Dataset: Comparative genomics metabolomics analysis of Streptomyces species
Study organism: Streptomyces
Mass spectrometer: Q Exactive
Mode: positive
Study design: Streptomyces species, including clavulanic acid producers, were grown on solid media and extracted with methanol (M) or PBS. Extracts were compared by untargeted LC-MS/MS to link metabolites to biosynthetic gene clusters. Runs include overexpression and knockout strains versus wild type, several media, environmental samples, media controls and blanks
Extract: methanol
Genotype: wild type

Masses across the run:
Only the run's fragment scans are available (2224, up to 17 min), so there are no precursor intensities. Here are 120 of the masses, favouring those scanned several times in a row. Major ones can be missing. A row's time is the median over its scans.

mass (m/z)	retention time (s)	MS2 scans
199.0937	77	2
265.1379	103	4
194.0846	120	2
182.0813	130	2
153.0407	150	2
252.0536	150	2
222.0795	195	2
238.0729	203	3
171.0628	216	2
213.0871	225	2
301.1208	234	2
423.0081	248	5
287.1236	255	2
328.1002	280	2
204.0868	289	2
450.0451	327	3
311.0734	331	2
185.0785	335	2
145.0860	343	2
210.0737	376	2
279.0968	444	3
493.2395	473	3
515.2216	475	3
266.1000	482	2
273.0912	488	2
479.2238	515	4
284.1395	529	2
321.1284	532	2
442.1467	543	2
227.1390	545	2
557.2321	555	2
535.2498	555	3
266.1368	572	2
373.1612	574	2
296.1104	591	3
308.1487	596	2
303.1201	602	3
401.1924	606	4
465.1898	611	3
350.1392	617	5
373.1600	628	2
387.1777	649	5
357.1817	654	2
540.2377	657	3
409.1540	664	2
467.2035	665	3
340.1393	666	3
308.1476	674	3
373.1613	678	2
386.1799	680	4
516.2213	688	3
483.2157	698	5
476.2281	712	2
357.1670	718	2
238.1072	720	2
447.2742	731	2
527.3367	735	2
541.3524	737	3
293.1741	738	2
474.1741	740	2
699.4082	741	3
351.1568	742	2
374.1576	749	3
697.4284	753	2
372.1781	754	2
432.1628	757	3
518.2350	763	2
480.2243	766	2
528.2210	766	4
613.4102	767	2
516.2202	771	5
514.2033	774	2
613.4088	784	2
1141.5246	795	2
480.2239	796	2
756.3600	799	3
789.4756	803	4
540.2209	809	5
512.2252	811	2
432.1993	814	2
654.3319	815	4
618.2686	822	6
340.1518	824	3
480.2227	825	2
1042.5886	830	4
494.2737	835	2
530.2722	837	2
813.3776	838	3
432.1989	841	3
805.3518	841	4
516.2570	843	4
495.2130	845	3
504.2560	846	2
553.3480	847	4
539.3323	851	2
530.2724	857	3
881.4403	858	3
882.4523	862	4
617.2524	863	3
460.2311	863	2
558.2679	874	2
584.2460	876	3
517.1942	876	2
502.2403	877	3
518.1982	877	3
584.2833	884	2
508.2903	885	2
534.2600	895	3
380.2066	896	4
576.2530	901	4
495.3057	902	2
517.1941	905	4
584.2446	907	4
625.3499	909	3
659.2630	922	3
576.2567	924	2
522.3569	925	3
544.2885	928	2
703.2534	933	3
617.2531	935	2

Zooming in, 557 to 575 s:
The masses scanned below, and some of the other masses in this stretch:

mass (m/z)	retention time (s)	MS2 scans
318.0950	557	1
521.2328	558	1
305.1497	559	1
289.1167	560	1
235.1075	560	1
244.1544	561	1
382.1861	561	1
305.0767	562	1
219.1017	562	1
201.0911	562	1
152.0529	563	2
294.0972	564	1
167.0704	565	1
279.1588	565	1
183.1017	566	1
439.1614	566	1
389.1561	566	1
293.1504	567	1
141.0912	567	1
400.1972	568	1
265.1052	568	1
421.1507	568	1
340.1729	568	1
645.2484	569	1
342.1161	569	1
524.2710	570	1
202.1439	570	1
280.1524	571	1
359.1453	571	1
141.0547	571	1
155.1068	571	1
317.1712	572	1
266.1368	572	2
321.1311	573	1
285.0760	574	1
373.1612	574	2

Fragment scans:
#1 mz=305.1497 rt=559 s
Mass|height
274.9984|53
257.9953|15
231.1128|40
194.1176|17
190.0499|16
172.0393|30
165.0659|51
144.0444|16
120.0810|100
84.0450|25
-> Likely formula C16H20N2O4 ([M+H]+, ion C16H21N2O4+).

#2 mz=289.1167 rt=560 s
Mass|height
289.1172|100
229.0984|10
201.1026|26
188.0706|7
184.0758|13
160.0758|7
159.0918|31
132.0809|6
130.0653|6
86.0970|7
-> Low-mass fragments fit 159.0918 C10H11N2+, 132.0809 C9H10N+, 130.0653 C9H8N+, 86.0970 C5H12N+.

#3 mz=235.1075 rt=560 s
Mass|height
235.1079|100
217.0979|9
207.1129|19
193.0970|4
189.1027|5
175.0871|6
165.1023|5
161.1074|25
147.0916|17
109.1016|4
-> Peaks explained: 217.0979 C12H13N2O2+, 207.1129 C11H15N2O2+, 161.1074 C10H13N2+, 147.0916 C9H11N2+. Composition C12H15N2O3+; not identified further.

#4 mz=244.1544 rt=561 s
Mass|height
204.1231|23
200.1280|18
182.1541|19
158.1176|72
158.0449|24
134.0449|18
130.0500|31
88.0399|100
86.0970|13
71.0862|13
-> Composition C12H22NO4+; not identified further. Class: Carboxylic acids and derivatives.

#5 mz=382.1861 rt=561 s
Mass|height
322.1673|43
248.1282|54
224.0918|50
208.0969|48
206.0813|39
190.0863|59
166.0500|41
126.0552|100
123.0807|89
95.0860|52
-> Likely formula C19H27NO7 ([M+H]+, ion C19H28NO7+).

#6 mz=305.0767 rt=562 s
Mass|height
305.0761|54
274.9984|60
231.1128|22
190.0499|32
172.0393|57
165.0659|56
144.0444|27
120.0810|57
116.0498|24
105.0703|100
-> Ion formula probably C14H13N2O6+.
Structure candidates for C14H12N2O6 [M+H]+, most likely first:
38% 2-(2-oxo-1,2-dihydroquinoline-4-carboxamido)succinic acid, O=C(O)CC(NC(=O)c1cc(O)nc2ccccc12)C(=O)O
11% O=C(O)C=CC(=O)Nc1cccc(NC(=O)C=CC(=O)O)c1
51% other

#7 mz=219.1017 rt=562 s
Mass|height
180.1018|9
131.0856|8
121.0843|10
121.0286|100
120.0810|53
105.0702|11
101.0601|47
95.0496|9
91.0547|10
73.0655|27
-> Low-mass fragments fit 105.0702 C8H9+, 101.0601 C5H9O2+, 95.0496 C6H7O+, 91.0547 C7H7+, 73.0655 C4H9O+.

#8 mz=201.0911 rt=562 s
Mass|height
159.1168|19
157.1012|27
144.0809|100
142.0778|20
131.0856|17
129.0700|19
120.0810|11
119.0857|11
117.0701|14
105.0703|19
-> Mass differences fit CO2 to 157.1012. Low-mass fragments fit 157.1012 C12H13+, 144.0809 C10H10N+, 131.0856 C10H11+, 129.0700 C10H9+, 105.0703 C8H9+.

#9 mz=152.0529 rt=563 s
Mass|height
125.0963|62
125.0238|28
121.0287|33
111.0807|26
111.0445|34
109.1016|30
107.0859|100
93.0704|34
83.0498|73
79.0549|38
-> Low-mass fragments fit 93.0704 C7H9+, 79.0549 C6H7+.

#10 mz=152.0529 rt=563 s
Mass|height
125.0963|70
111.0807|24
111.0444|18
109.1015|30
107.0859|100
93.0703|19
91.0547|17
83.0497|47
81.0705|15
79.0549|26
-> Low-mass fragments fit 93.0703 C7H9+, 91.0547 C7H7+, 79.0549 C6H7+.

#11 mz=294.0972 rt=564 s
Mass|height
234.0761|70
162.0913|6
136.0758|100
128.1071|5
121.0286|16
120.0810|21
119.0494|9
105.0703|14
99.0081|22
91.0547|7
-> Likely formula C14H15NO6 ([M+H]+, ion C14H16NO6+).

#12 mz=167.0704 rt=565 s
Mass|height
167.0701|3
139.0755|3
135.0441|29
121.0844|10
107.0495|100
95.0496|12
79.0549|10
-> Composition C9H11O3+; not identified further.

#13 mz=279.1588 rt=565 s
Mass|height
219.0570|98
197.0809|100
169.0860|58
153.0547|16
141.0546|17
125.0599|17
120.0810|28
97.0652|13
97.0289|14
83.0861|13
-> Low-mass fragments fit 153.0547 C8H9O3+, 141.0546 C7H9O3+, 125.0599 C7H9O2+, 120.0810 C8H10N+, 97.0289 C5H5O2+.

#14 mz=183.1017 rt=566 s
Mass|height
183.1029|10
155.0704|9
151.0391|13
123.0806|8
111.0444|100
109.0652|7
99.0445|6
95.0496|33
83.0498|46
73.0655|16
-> Assigned ions: 155.0704 C8H11O3+, 123.0806 C8H11O+, 111.0444 C6H7O2+, 95.0496 C6H7O+, 83.0498 C5H7O+, 73.0655 C4H9O+. Composition C10H15O3+; not identified further.

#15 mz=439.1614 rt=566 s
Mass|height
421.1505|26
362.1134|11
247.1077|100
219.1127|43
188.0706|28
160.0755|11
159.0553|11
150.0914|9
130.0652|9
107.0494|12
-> Tentatively O-thaxtomin A, CN1C(=O)C(O)(Cc2ccccc2O)N(C)C(=O)C1Cc1c[nH]c2cccc([N+](=O)[O-])c12 or a related isomer (C22H22N4O6, [M+H]+).

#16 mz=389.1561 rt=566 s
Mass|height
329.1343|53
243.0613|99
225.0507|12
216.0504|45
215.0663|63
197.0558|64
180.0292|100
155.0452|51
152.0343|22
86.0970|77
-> Candidate ion formulas, none certain: C16H25N2O9+ 0.50. Low-mass fragments fit 155.0452 C6H7N2O3+, 86.0970 C5H12N+.

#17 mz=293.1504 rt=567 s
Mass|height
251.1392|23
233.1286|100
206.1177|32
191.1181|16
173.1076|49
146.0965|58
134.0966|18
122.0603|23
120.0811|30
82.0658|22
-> Assigned product ions: 251.1392 C13H19N2O3+, 233.1286 C13H17N2O2+, 206.1177 C12H16NO2+, 173.1076 C11H13N2+, 146.0965 C10H12N+, 120.0811 C8H10N+. Ion formula probably C15H21N2O4+.

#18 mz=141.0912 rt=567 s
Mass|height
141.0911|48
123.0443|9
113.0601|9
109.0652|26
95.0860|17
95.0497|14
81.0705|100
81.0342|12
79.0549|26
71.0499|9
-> Composition C8H13O2+; not identified further.

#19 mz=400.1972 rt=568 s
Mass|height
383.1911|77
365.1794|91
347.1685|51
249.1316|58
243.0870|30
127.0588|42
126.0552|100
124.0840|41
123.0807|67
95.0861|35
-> Ion formula probably C19H30NO8+. This ion alone may not settle the call.

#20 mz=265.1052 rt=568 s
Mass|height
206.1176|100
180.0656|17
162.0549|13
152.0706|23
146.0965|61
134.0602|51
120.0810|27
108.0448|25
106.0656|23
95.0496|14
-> Low-mass fragments fit 146.0965 C10H12N+, 120.0810 C8H10N+, 108.0448 C6H6NO+, 106.0656 C7H8N+, 95.0496 C6H7O+.

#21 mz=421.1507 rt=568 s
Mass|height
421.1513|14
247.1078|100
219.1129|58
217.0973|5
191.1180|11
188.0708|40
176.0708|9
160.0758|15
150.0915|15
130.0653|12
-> Comes out with scan 15, and together they fit one molecule, C22H22N4O6, as [M+H]+ there and [M+H-H2O]+ here. So this ion is probably C22H21N4O5+.

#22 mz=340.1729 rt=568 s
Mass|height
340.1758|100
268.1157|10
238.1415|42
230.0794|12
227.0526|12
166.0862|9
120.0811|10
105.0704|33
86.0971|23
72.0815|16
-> Low-mass fragments fit 120.0811 C8H10N+, 105.0704 C8H9+, 86.0971 C5H12N+, 72.0815 C4H10N+.

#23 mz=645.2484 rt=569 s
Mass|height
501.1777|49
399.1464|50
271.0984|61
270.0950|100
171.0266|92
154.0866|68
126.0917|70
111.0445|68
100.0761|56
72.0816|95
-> Low-mass fragments fit 154.0866 C8H12NO2+, 126.0917 C7H12NO+, 111.0445 C6H7O2+, 100.0761 C5H10NO+.

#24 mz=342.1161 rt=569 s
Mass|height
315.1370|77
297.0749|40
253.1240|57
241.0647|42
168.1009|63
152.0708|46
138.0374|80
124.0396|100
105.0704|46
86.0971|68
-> Low-mass fragments fit 152.0708 C8H10NO2+, 124.0396 C6H6NO2+, 105.0704 C8H9+, 86.0971 C5H12N+.

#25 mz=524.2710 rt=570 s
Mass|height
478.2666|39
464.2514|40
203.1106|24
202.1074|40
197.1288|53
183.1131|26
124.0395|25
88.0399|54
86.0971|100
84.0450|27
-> Mass differences fit CH2O2 to 478.2666, C2H4O2 to 464.2514. Low-mass fragments fit 124.0395 C6H6NO2+, 88.0399 C3H6NO2+, 86.0971 C5H12N+, 84.0450 C4H6NO+.

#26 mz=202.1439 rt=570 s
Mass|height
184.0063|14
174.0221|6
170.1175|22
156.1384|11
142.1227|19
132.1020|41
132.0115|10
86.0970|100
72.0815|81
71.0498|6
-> Likely formula C10H19NO3 ([M+H]+, ion C10H20NO3+).

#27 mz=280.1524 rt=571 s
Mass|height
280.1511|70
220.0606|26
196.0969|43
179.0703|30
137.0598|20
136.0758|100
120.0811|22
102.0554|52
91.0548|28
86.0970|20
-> Candidate ion formulas, none certain: C13H23NNaO4+ 0.08. Low-mass fragments fit 102.0554 C4H8NO2+, 86.0970 C5H12N+.

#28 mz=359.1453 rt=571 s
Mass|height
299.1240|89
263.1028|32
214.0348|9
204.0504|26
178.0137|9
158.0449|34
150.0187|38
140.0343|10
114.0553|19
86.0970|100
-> Likely formula C15H22N2O8 ([M+H]+, ion C15H23N2O8+).

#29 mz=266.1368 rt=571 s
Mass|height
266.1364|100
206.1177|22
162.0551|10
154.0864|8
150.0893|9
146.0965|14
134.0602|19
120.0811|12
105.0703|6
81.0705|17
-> Low-mass fragments fit 154.0864 C8H12NO2+, 146.0965 C10H12N+, 81.0705 C6H9+.

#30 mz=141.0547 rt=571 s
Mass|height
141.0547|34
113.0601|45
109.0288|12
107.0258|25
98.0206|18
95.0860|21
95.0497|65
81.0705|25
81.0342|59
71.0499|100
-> Assigned ions: 113.0601 C6H9O2+, 109.0288 C6H5O2+, 95.0497 C6H7O+, 81.0342 C5H5O+, 71.0499 C4H7O+. Likely formula C7H8O3 ([M+H]+, ion C7H9O3+).

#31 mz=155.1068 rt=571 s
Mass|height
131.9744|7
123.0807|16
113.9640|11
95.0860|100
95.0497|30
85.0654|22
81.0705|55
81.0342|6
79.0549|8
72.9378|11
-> Assigned ions: 95.0860 C7H11+, 95.0497 C6H7O+, 85.0654 C5H9O+, 81.0705 C6H9+. Composition C9H15O2+; not identified further.

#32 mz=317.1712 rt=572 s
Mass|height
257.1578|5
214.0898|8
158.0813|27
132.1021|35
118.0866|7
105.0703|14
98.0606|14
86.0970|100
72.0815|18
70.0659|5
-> Likely formula C14H24N2O6 ([M+H]+, ion C14H25N2O6+). Class: Carboxylic acids and derivatives.
Structure candidates for C14H24N2O6 [M+H]+, most likely first:
12% CC(C)CC(NC(=O)C(=O)NC(CC(C)C)C(=O)O)C(=O)O
88% other

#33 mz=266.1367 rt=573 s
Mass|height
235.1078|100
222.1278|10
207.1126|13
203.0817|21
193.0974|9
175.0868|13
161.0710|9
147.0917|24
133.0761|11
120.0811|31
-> Low-mass fragments fit 147.0917 C9H11N2+, 133.0761 C8H9N2+.

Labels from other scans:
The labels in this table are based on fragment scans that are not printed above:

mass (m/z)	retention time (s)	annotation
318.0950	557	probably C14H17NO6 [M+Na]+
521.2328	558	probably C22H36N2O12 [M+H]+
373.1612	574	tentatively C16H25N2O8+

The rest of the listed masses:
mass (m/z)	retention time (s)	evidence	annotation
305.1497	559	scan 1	probably C16H20N2O4 [M+H]+
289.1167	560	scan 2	unknown
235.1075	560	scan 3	C12H15N2O3+
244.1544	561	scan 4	C12H22NO4+
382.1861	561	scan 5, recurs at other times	probably C19H27NO7 [M+H]+ (perhaps background, or a peak's tail)
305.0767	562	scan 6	tentatively C14H13N2O6+
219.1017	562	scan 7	unknown
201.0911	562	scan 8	unknown
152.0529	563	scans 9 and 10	unknown
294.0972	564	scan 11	probably C14H15NO6 [M+H]+
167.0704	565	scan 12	C9H11O3+
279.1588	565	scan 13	unknown
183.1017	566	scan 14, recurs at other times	C10H15O3+ (perhaps background, or a peak's tail)
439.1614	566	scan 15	tentatively O-thaxtomin A or an isomer, C22H22N4O6 [M+H]+
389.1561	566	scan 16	unknown
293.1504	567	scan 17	tentatively C15H21N2O4+
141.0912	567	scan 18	C8H13O2+
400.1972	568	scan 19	tentatively C19H30NO8+
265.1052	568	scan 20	unknown
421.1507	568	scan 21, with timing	probably [M+H-H2O]+ of the molecule that gives 439.1614 (tentatively O-thaxtomin A or an isomer)
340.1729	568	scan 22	unknown
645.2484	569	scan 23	unknown
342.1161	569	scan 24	unknown
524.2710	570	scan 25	unknown
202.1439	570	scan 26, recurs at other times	probably C10H19NO3 [M+H]+ (perhaps background, or a peak's tail)
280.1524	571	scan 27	unknown
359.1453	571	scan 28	probably C15H22N2O8 [M+H]+
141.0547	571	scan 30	probably C7H8O3 [M+H]+
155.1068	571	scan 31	C9H15O2+
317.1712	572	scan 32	probably C14H24N2O6 [M+H]+
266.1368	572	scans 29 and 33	unknown
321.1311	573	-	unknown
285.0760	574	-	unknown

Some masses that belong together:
- At 566 s, 2 masses probably come from one molecule, tentatively O-thaxtomin A or an isomer (C22H22N4O6): 439.1614 [M+H]+ and 421.1507 [M+H-H2O]+.